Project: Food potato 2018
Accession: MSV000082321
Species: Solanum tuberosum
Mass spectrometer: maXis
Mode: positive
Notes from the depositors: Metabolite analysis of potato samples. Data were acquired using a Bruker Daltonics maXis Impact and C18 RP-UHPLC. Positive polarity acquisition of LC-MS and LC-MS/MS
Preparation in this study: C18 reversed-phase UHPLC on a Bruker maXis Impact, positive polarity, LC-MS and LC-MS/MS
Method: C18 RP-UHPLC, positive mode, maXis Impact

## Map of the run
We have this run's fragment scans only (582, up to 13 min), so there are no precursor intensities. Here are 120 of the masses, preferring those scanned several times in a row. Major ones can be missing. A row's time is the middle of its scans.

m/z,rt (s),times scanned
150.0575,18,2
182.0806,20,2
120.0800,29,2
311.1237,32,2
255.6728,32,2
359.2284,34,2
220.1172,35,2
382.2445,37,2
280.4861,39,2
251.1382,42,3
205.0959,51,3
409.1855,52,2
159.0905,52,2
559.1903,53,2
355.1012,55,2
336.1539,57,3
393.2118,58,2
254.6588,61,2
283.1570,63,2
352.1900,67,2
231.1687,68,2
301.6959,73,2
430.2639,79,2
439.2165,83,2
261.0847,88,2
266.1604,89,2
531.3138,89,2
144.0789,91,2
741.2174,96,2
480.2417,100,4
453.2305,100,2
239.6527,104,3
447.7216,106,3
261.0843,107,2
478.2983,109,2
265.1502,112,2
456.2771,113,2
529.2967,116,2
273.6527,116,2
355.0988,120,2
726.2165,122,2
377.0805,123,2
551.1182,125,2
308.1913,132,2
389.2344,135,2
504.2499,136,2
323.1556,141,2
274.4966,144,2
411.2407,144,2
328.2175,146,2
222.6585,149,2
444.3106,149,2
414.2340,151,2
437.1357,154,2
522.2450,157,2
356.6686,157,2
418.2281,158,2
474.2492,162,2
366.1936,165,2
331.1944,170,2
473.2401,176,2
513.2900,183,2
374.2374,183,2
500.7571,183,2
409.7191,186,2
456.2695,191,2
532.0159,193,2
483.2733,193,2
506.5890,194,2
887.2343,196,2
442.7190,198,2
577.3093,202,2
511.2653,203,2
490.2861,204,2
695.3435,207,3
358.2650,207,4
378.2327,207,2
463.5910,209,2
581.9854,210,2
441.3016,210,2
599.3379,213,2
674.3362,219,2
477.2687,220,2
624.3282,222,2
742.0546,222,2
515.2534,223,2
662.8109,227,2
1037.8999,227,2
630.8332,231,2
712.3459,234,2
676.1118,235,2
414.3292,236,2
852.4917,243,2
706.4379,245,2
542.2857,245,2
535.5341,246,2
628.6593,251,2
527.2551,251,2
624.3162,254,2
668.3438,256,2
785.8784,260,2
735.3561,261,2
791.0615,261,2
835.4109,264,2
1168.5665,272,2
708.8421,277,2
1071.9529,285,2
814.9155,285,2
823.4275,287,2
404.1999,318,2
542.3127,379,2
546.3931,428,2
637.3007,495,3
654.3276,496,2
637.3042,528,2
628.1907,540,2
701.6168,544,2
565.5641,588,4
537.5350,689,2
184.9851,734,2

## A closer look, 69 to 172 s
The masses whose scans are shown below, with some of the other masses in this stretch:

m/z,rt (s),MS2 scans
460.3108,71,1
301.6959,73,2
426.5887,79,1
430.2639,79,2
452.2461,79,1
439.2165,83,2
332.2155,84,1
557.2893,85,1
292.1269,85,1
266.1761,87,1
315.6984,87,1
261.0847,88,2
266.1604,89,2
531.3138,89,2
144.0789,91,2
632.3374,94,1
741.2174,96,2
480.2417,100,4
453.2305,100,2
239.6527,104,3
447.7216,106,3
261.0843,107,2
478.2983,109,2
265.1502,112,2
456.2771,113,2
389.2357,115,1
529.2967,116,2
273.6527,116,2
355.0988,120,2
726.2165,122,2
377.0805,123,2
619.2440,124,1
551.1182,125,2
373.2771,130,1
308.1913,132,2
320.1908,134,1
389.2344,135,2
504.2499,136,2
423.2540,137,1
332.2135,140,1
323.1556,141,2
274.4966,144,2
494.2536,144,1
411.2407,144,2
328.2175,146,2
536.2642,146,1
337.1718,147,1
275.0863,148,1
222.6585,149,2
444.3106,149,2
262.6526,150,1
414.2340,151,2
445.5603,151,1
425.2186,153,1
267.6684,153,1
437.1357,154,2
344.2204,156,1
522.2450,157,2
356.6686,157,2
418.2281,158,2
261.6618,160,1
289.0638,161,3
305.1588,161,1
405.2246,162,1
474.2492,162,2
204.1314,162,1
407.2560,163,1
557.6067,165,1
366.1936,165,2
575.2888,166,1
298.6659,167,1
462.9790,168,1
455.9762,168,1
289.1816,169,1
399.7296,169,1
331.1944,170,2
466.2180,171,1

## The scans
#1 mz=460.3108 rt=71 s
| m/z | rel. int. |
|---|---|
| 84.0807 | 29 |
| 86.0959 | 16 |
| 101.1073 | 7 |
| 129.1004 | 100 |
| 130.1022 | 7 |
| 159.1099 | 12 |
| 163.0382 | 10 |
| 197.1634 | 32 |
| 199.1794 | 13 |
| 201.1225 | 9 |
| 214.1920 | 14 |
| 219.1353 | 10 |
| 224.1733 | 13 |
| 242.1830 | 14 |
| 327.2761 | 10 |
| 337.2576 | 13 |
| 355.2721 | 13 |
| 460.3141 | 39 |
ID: C21H42N5O6+; most likely C21H41N5O6 as [M+H]+. No structure assigned. Class: Polypeptides.
Peak assignments: 84.0807 C5H10N+; 86.0959 C5H12N+; 101.1073 C5H13N2+; 163.0382 C9H7O3+; 197.1634 C11H21N2O+; 199.1794 C11H23N2O+; 201.1225 C9H17N2O3+; 219.1353 C14H19O2+; 224.1733 C12H22N3O+; 242.1830 C12H24N3O2+; 327.2761 C17H35N4O2+; 460.3141 C21H42N5O6+ (precursor)

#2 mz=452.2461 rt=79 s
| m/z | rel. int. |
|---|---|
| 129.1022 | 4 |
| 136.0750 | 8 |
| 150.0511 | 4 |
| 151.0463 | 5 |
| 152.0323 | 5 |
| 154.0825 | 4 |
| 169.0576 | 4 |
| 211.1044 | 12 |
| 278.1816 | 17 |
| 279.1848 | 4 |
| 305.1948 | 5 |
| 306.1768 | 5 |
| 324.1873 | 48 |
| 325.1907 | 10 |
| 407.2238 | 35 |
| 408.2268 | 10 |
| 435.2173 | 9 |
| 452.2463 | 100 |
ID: C19H35N5NaO6+; most likely C19H35N5O6 as [M+Na]+. No structure assigned.
Peak assignments: 407.2238 C18H32N4NaO5+ (loss of CH3NO); 435.2173 C19H32N4NaO6+ (loss of NH3); 452.2463 C19H35N5NaO6+ (precursor)

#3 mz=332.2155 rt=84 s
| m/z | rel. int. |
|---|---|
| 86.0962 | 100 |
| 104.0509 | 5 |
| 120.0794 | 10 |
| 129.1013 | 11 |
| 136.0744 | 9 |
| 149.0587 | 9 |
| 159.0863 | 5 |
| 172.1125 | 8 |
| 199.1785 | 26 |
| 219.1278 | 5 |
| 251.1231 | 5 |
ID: C15H30N3O5+; most likely C15H29N3O5 as [M+H]+. No structure assigned.
Peak assignments: 86.0962 C5H12N+; 149.0587 C9H9O2+; 172.1125 C12H14N+; 199.1785 C11H23N2O+

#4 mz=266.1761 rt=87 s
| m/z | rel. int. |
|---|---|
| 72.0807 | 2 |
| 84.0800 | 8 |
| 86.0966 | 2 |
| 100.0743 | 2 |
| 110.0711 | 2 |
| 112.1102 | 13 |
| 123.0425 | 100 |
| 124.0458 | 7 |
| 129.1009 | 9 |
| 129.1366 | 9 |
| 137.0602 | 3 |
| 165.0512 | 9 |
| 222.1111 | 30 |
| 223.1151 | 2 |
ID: Small ions: 112.1102 C7H14N+, 84.0800 C5H10N+. Ranked ion formulas (unconfirmed): C15H24NO3+ 0.34.

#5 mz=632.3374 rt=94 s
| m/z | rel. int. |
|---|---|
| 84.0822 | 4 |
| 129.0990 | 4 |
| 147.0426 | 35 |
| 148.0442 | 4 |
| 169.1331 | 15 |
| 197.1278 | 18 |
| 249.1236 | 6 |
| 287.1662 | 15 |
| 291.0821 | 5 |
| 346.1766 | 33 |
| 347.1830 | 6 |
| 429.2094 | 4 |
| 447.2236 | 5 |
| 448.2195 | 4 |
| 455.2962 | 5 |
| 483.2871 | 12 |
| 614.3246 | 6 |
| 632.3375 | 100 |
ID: C27H50N7O8S+; most likely C27H49N7O8S as [M+H]+. No structure assigned.
Peak assignments: 169.1331 C9H17N2O+; 197.1278 C10H17N2O2+; 614.3246 C27H48N7O7S+ (loss of H2O); 632.3375 C27H50N7O8S+ (precursor)

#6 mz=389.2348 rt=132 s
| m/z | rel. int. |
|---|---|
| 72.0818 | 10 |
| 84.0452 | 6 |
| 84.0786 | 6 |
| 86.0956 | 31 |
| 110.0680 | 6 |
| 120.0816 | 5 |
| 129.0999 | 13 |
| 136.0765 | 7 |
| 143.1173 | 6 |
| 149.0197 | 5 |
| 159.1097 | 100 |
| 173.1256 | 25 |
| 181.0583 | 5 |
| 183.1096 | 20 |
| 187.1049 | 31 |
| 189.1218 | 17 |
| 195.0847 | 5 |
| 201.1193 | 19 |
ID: C17H33N4O6+; most likely C17H32N4O6 as [M+H]+. No structure assigned.
Peak assignments: 72.0818 C4H10N+; 84.0452 C4H6NO+; 84.0786 C5H10N+; 86.0956 C5H12N+; 143.1173 C7H15N2O+; 149.0197 C3H5N2O5+; 159.1097 C7H15N2O2+; 173.1256 C8H17N2O2+; 181.0583 C8H9N2O3+; 187.1049 C8H15N2O3+; 189.1218 C8H17N2O3+
Candidates for C17H32N4O6 [M+H]+, with the chance of each: CCC(C)C(NC(=O)C(N)CO)C(=O)NC(C(=O)NC(C)C(=O)O)C(C)C: 10%; CC(C)CC(N)C(=O)NC(CO)C(=O)NC(C(=O)NC(C)C(=O)O)C(C)C (in silico): 5%; CCC(C)C(N)C(=O)NC(CO)C(=O)NC(C(=O)NC(C)C(=O)O)C(C)C (in silico): 3%; none of these: 82%

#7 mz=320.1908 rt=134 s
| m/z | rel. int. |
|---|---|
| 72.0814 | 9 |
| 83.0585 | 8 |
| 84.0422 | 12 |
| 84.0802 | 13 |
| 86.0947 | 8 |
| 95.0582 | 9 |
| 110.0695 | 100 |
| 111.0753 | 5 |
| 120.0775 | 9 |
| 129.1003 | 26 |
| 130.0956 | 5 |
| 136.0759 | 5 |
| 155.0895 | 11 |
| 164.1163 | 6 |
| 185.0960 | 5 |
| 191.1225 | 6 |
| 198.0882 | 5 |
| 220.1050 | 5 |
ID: Tentative composition C15H27N3NaO3+. This ion alone may not settle the call.
Peak assignments: 72.0814 C4H10N+; 84.0802 C5H10N+; 86.0947 C5H12N+; 130.0956 C5H12N3O+; 185.0960 C13H13O+; 198.0882 C8H12N3O3+; 220.1050 C9H15N3NaO2+

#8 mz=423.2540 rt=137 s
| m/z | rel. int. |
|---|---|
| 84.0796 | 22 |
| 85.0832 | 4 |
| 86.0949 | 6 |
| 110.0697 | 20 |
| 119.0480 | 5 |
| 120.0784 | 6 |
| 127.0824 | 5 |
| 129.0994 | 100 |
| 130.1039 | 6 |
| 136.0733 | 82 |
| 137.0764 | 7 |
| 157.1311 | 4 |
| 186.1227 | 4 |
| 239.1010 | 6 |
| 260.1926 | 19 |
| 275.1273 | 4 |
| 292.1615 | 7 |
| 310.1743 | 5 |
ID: Small ions: 86.0949 C5H12N+, 84.0796 C5H10N+. Possible markers: 84.0796 (lysine or pipecolate immonium).

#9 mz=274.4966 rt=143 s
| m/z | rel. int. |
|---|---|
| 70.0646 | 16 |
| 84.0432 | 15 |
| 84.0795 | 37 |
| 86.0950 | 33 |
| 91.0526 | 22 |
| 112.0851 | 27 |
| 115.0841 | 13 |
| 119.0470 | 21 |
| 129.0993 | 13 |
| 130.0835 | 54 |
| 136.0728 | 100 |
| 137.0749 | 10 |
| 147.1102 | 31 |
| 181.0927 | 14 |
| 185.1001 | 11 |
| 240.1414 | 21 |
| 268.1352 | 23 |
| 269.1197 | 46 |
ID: Small ions: 70.0646 C4H8N+. Possible markers: 70.0646 (proline immonium).

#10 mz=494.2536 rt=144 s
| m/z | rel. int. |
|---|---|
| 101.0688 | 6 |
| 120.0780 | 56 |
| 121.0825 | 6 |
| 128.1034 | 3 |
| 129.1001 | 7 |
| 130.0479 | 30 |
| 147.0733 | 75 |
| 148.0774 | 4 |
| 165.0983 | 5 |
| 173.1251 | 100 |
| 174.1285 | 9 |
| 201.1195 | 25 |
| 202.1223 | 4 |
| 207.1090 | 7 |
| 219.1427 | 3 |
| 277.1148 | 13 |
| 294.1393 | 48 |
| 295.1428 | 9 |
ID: C23H36N5O7+; most likely C23H35N5O7 as [M+H]+. No structure assigned. Class: Polypeptides.
Peak assignments: 130.0479 C5H8NO3+
Candidates for C23H35N5O7 [M+H]+, with the chance of each: CCC(C)C(NC(=O)C(N)CO)C(=O)NC(Cc1ccccc1)C(=O)NC(CCC(N)=O)C(=O)O (in silico): 8%; CC(C)CC(NC(=O)C(N)CO)C(=O)NC(Cc1ccccc1)C(=O)NC(CCC(N)=O)C(=O)O (in silico): 5%; none of these: 87%

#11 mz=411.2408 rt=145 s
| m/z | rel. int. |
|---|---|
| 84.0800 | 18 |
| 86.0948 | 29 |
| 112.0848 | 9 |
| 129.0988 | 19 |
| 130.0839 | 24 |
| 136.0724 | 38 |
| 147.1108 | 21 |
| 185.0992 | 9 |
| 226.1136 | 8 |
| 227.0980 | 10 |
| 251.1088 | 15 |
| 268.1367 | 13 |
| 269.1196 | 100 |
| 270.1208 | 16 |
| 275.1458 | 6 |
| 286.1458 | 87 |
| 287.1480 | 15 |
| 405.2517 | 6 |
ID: Small ions: 86.0948 C5H12N+, 84.0800 C5H10N+. Possible markers: 86.0948 (leucine or isoleucine immonium), 84.0800 (lysine or pipecolate immonium).

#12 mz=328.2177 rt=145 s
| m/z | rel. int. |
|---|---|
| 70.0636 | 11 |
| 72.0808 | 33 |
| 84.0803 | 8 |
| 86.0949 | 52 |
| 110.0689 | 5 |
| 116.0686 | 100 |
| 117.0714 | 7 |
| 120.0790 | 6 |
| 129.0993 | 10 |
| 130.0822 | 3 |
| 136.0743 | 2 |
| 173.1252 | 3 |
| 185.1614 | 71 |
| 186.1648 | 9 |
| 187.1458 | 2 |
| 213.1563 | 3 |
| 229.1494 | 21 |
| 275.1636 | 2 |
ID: C16H30N3O4+; most likely C16H29N3O4 as [M+H]+. No structure assigned. Class: Carboxylic acids and derivatives.
Peak assignments: 70.0636 C4H8N+; 72.0808 C4H10N+; 84.0803 C5H10N+; 86.0949 C5H12N+; 110.0689 C5H8N3+; 116.0686 C5H10NO2+; 185.1614 C10H21N2O+
Candidates for C16H29N3O4 [M+H]+, with the chance of each: Ile-Val-Pro, CCC(C)C(N)C(=O)NC(C(=O)N1CCCC1C(=O)O)C(C)C: 10%; Val-Ile-Pro, CCC(C)C(NC(=O)C(N)C(C)C)C(=O)N1CCCC1C(=O)O: 8%; Leu-Val-Pro, CC(C)CC(N)C(=O)NC(C(=O)N1CCCC1C(=O)O)C(C)C: 6%; Val-Leu-Pro, CC(C)CC(NC(=O)C(N)C(C)C)C(=O)N1CCCC1C(=O)O: 4%; none of these: 72%

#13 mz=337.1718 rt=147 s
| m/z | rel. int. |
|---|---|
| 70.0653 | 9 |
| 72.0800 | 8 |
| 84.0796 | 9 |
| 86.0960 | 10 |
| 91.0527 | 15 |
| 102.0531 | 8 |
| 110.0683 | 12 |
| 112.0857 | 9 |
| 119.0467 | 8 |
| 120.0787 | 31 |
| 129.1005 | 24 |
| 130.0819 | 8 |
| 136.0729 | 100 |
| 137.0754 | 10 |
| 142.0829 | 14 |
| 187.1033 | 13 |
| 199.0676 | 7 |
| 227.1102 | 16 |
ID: C17H25N2O5+; most likely C17H24N2O5 as [M+H]+. No structure assigned. Class: Carboxylic acids and derivatives.
Peak assignments: 70.0653 C4H8N+; 72.0800 C4H10N+; 84.0796 C5H10N+; 86.0960 C5H12N+; 91.0527 C7H7+; 102.0531 C4H8NO2+; 119.0467 C8H7O+; 199.0676 C8H11N2O4+

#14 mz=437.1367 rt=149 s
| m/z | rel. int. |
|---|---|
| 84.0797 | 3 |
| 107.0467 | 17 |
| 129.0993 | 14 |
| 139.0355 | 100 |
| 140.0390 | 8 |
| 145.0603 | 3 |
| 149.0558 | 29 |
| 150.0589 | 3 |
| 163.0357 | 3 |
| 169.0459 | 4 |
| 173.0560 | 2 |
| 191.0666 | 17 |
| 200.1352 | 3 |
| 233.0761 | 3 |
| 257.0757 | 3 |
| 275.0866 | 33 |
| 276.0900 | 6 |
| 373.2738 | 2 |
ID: Ion formula C21H25O10+; adduct and structure open. A better scan would help confirm this. Much of the strong signal is not assigned to this ion.

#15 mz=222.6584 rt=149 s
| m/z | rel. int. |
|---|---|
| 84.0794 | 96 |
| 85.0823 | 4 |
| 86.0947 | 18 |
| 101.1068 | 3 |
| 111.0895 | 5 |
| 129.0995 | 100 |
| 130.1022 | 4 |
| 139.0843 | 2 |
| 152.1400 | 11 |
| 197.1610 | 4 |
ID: No confident match or formula.

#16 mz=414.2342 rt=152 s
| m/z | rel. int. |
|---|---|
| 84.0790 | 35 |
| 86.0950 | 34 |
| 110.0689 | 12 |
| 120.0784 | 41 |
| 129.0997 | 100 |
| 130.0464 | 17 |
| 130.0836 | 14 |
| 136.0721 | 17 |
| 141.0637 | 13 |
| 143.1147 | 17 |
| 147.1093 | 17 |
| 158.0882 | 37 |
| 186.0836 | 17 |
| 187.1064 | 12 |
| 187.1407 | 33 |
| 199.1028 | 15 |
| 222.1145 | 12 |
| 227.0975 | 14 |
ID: Small ions: 86.0950 C5H12N+, 84.0790 C5H10N+. Possible markers: 86.0950 (leucine or isoleucine immonium), 84.0790 (lysine or pipecolate immonium).

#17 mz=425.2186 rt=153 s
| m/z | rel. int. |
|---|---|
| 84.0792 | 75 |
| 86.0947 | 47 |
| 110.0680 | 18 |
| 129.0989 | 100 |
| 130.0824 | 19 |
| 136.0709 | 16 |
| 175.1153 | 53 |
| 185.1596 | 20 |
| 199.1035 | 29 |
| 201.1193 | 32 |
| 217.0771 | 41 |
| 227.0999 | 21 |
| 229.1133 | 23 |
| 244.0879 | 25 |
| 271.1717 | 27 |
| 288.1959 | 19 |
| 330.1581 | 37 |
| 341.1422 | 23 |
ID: Small ions: 86.0947 C5H12N+, 84.0792 C5H10N+. Possible markers: 86.0947 (leucine or isoleucine immonium), 84.0792 (lysine or pipecolate immonium).

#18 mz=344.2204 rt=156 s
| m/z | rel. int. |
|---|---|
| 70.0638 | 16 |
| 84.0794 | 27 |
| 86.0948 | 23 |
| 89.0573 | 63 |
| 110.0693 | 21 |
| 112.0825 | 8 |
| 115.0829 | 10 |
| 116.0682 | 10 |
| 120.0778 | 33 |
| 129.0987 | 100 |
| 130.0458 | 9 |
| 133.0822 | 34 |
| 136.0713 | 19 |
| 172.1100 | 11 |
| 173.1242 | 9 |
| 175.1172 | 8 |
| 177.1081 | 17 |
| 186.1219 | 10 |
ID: Small ions: 116.0682 C5H10NO2+, 89.0573 C4H9O2+, 86.0948 C5H12N+, 84.0794 C5H10N+, 70.0638 C4H8N+. Possible markers: 89.0573 (polyethylene glycol unit), 86.0948 (leucine or isoleucine immonium), 84.0794 (lysine or pipecolate immonium).

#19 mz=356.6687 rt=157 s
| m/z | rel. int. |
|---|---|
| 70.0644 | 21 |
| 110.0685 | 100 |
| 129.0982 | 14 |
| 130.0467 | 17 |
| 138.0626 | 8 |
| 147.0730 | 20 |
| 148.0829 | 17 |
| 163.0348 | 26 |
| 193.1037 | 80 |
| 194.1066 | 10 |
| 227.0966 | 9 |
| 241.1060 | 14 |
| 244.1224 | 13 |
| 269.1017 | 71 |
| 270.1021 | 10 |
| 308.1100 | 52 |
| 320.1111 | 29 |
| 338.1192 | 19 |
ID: Small ions: 70.0644 C4H8N+. Possible markers: 70.0644 (proline immonium).

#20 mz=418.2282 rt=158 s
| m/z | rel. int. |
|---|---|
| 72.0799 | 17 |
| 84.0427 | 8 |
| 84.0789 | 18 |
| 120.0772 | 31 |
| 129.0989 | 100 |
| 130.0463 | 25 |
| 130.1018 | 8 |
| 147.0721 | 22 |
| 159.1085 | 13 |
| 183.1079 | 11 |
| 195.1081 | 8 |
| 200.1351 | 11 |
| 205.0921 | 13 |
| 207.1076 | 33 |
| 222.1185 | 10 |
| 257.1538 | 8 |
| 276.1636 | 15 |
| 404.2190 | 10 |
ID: Small ions: 84.0789 C5H10N+, 72.0799 C4H10N+. Possible markers: 84.0789 (lysine or pipecolate immonium).

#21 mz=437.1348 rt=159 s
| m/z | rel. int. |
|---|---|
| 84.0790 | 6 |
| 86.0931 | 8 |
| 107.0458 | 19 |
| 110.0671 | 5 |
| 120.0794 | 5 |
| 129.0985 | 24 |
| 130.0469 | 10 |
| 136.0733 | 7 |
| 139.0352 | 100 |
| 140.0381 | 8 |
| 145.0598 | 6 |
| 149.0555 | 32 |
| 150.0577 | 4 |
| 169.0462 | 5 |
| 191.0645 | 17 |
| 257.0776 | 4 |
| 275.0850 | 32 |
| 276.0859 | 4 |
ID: Neutral losses: C6H10O5 to 275.0850. Small ions: 84.0790 C5H10N+.

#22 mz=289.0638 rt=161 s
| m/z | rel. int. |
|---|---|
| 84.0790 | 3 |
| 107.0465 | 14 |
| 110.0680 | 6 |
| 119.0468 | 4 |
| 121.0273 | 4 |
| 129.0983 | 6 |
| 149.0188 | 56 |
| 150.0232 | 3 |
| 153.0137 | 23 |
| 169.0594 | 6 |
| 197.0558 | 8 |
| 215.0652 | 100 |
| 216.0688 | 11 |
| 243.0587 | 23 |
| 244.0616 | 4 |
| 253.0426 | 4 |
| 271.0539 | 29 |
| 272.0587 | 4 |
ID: Neutral losses: H2O to 271.0539, CH2O2 to 243.0587, C2H2O3 to 215.0652.

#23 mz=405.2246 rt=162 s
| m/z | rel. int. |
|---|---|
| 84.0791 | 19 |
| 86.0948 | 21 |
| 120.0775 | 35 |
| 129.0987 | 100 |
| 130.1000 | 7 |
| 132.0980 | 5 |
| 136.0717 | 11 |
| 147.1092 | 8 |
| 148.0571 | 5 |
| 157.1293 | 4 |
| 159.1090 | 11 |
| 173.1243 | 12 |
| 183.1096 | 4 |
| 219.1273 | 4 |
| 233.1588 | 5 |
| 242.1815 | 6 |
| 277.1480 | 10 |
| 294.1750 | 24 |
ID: Small ions: 86.0948 C5H12N+, 84.0791 C5H10N+. Possible markers: 86.0948 (leucine or isoleucine immonium), 84.0791 (lysine or pipecolate immonium).

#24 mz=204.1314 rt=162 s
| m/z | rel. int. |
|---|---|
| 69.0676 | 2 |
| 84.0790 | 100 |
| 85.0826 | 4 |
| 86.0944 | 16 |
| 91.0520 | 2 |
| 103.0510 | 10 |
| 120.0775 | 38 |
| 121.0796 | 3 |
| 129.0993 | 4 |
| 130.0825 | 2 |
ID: C8H18N3O3+; most likely C8H17N3O3 as [M+H]+. No structure assigned. Class: Carboxylic acids and derivatives.
Peak assignments: 84.0790 C5H10N+; 86.0944 C5H12N+; 103.0510 C3H7N2O2+

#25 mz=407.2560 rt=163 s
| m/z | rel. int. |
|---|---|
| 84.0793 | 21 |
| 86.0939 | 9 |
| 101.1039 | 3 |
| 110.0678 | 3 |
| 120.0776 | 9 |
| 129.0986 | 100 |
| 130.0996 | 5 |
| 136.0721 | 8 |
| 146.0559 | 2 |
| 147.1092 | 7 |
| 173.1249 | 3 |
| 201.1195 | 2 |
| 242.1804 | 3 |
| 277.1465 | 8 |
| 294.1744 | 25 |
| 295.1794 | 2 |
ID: Comes out with scan 24, and together they fit one molecule, C8H17N3O3, as [M+H]+ there and [2M+H]+ here. Without that clue: Small ions: 86.0939 C5H12N+, 84.0793 C5H10N+. Possible markers: 84.0793 (lysine or pipecolate immonium).

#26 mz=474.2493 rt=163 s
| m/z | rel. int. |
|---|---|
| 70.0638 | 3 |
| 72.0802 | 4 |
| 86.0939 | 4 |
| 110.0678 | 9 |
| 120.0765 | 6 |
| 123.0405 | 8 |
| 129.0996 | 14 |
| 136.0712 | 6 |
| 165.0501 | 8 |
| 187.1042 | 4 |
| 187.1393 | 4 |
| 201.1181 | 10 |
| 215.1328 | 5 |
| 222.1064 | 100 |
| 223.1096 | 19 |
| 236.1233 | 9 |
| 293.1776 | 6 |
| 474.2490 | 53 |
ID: Unknown.

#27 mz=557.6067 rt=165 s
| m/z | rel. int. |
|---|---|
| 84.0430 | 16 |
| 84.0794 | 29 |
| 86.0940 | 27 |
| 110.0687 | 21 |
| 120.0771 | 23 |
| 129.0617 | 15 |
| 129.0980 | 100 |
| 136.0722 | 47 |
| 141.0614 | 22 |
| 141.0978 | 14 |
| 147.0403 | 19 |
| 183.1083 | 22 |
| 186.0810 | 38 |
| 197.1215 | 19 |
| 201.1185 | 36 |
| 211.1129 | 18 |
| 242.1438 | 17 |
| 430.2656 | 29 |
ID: Small ions: 86.0940 C5H12N+, 84.0794 C5H10N+. Possible markers: 86.0940 (leucine or isoleucine immonium), 84.0794 (lysine or pipecolate immonium).

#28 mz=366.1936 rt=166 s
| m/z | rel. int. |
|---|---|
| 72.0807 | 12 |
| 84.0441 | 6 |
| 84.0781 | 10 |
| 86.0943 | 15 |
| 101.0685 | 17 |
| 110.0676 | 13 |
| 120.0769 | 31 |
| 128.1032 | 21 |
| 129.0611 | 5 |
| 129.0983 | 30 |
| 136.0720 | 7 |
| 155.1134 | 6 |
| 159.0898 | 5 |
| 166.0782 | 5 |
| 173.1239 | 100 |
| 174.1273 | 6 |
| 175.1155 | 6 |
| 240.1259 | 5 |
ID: Small ions: 101.0685 C4H9N2O+, 86.0943 C5H12N+, 72.0807 C4H10N+. Possible markers: 86.0943 (leucine or isoleucine immonium).

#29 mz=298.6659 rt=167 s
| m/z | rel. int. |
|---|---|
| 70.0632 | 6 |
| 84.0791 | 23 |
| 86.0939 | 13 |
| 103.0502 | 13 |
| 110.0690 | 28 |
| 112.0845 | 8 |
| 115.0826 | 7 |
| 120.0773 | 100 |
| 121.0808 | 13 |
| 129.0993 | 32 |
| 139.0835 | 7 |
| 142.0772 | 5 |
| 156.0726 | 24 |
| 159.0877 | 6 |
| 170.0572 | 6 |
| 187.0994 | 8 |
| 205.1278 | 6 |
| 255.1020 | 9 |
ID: Small ions: 86.0939 C5H12N+, 84.0791 C5H10N+, 70.0632 C4H8N+. Possible markers: 84.0791 (lysine or pipecolate immonium).

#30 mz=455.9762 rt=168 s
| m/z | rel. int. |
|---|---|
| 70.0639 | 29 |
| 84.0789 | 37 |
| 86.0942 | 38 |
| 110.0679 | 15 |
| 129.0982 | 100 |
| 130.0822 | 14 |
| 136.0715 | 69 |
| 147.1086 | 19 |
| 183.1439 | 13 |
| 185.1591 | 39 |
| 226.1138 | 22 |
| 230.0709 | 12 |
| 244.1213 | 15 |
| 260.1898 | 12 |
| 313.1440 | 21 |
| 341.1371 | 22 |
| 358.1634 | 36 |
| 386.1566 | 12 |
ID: Small ions: 86.0942 C5H12N+, 84.0789 C5H10N+, 70.0639 C4H8N+. Possible markers: 86.0942 (leucine or isoleucine immonium), 84.0789 (lysine or pipecolate immonium), 70.0639 (proline immonium).

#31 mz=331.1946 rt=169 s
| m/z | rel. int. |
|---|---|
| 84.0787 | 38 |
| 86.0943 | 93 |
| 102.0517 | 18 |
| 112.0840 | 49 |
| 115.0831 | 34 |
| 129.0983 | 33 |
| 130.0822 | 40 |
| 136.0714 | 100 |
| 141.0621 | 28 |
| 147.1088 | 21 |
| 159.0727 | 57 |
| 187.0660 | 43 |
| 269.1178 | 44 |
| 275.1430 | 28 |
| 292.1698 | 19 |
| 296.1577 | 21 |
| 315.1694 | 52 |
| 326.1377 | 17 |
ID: Neutral losses: H2O + NH3 to 296.1577. Small ions: 86.0943 C5H12N+, 84.0787 C5H10N+. Possible markers: 86.0943 (leucine or isoleucine immonium), 84.0787 (lysine or pipecolate immonium).

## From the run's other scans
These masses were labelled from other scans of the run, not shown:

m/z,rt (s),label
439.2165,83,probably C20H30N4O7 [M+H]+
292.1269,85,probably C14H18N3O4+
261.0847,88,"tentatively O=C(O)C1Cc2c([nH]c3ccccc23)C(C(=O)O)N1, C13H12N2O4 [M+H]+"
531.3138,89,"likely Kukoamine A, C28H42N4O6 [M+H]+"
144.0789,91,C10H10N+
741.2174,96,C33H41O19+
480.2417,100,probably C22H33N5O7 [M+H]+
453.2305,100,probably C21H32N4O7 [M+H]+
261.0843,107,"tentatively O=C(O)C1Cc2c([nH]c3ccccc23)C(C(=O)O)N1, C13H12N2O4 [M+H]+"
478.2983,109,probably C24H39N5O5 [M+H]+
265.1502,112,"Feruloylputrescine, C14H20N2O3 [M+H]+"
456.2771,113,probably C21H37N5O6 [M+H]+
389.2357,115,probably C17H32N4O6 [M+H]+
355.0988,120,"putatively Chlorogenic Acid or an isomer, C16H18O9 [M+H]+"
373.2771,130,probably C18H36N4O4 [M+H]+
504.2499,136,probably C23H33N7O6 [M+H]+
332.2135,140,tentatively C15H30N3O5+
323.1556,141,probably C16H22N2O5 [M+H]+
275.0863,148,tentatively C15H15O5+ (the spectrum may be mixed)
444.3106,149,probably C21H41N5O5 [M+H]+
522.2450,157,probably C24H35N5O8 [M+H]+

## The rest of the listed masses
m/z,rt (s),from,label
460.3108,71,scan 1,probably C21H41N5O6 [M+H]+
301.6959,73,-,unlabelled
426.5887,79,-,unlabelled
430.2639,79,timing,probably [M+H]+ of the molecule that gives 452.2461 (C19H35N5O6)
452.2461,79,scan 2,probably C19H35N5O6 [M+Na]+
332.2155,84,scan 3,probably C15H29N3O5 [M+H]+
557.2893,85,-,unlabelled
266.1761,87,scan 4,unlabelled
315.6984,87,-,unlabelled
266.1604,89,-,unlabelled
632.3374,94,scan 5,probably C27H49N7O8S [M+H]+
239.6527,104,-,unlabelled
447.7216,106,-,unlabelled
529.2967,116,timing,probably [2M+H]+ of the molecule that gives 265.1502 (Feruloylputrescine)
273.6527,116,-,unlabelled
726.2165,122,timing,probably [2M+NH4]+ of the molecule that gives 355.0988 (putatively Chlorogenic Acid or an isomer)
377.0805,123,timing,probably [M+Na]+ of the molecule that gives 355.0988 (putatively Chlorogenic Acid or an isomer)
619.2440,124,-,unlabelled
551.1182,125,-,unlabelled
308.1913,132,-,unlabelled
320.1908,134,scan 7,tentatively C15H27N3NaO3+
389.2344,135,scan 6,probably C17H32N4O6 [M+H]+
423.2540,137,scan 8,unlabelled
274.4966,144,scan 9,unlabelled
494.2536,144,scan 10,probably C23H35N5O7 [M+H]+
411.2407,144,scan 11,unlabelled
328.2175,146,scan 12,probably C16H29N3O4 [M+H]+
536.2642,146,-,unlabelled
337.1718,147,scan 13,probably C17H24N2O5 [M+H]+
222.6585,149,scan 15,unlabelled
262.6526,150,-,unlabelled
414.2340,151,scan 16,unlabelled
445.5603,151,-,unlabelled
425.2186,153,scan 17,unlabelled
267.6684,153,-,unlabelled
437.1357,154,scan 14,probably C21H25O10+ (the spectrum may be mixed)
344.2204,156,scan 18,unlabelled
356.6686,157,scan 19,unlabelled
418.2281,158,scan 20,unlabelled
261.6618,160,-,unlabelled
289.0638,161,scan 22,unlabelled
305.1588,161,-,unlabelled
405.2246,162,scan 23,unlabelled
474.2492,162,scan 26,unlabelled
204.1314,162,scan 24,probably C8H17N3O3 [M+H]+
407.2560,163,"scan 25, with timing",probably [2M+H]+ of the molecule that gives 204.1314 (C8H17N3O3)
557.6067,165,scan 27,unlabelled
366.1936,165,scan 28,unlabelled
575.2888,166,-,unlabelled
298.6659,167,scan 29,unlabelled
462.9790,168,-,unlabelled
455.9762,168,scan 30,unlabelled
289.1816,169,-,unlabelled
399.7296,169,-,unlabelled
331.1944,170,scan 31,unlabelled
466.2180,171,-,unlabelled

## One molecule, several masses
- At 79 s, 2 masses probably come from one molecule, C19H35N5O6: 452.2461 [M+Na]+ and 430.2639 [M+H]+.
- At 112 s, 2 masses probably come from one molecule, Feruloylputrescine (C14H20N2O3): 265.1502 [M+H]+ and 529.2967 [2M+H]+.
- At 120 s, 3 masses probably come from one molecule, putatively Chlorogenic Acid or an isomer (C16H18O9): 355.0988 [M+H]+, 377.0805 [M+Na]+ and 726.2165 [2M+NH4]+.
- At 162 s, 2 masses probably come from one molecule, C8H17N3O3: 204.1314 [M+H]+ and 407.2560 [2M+H]+.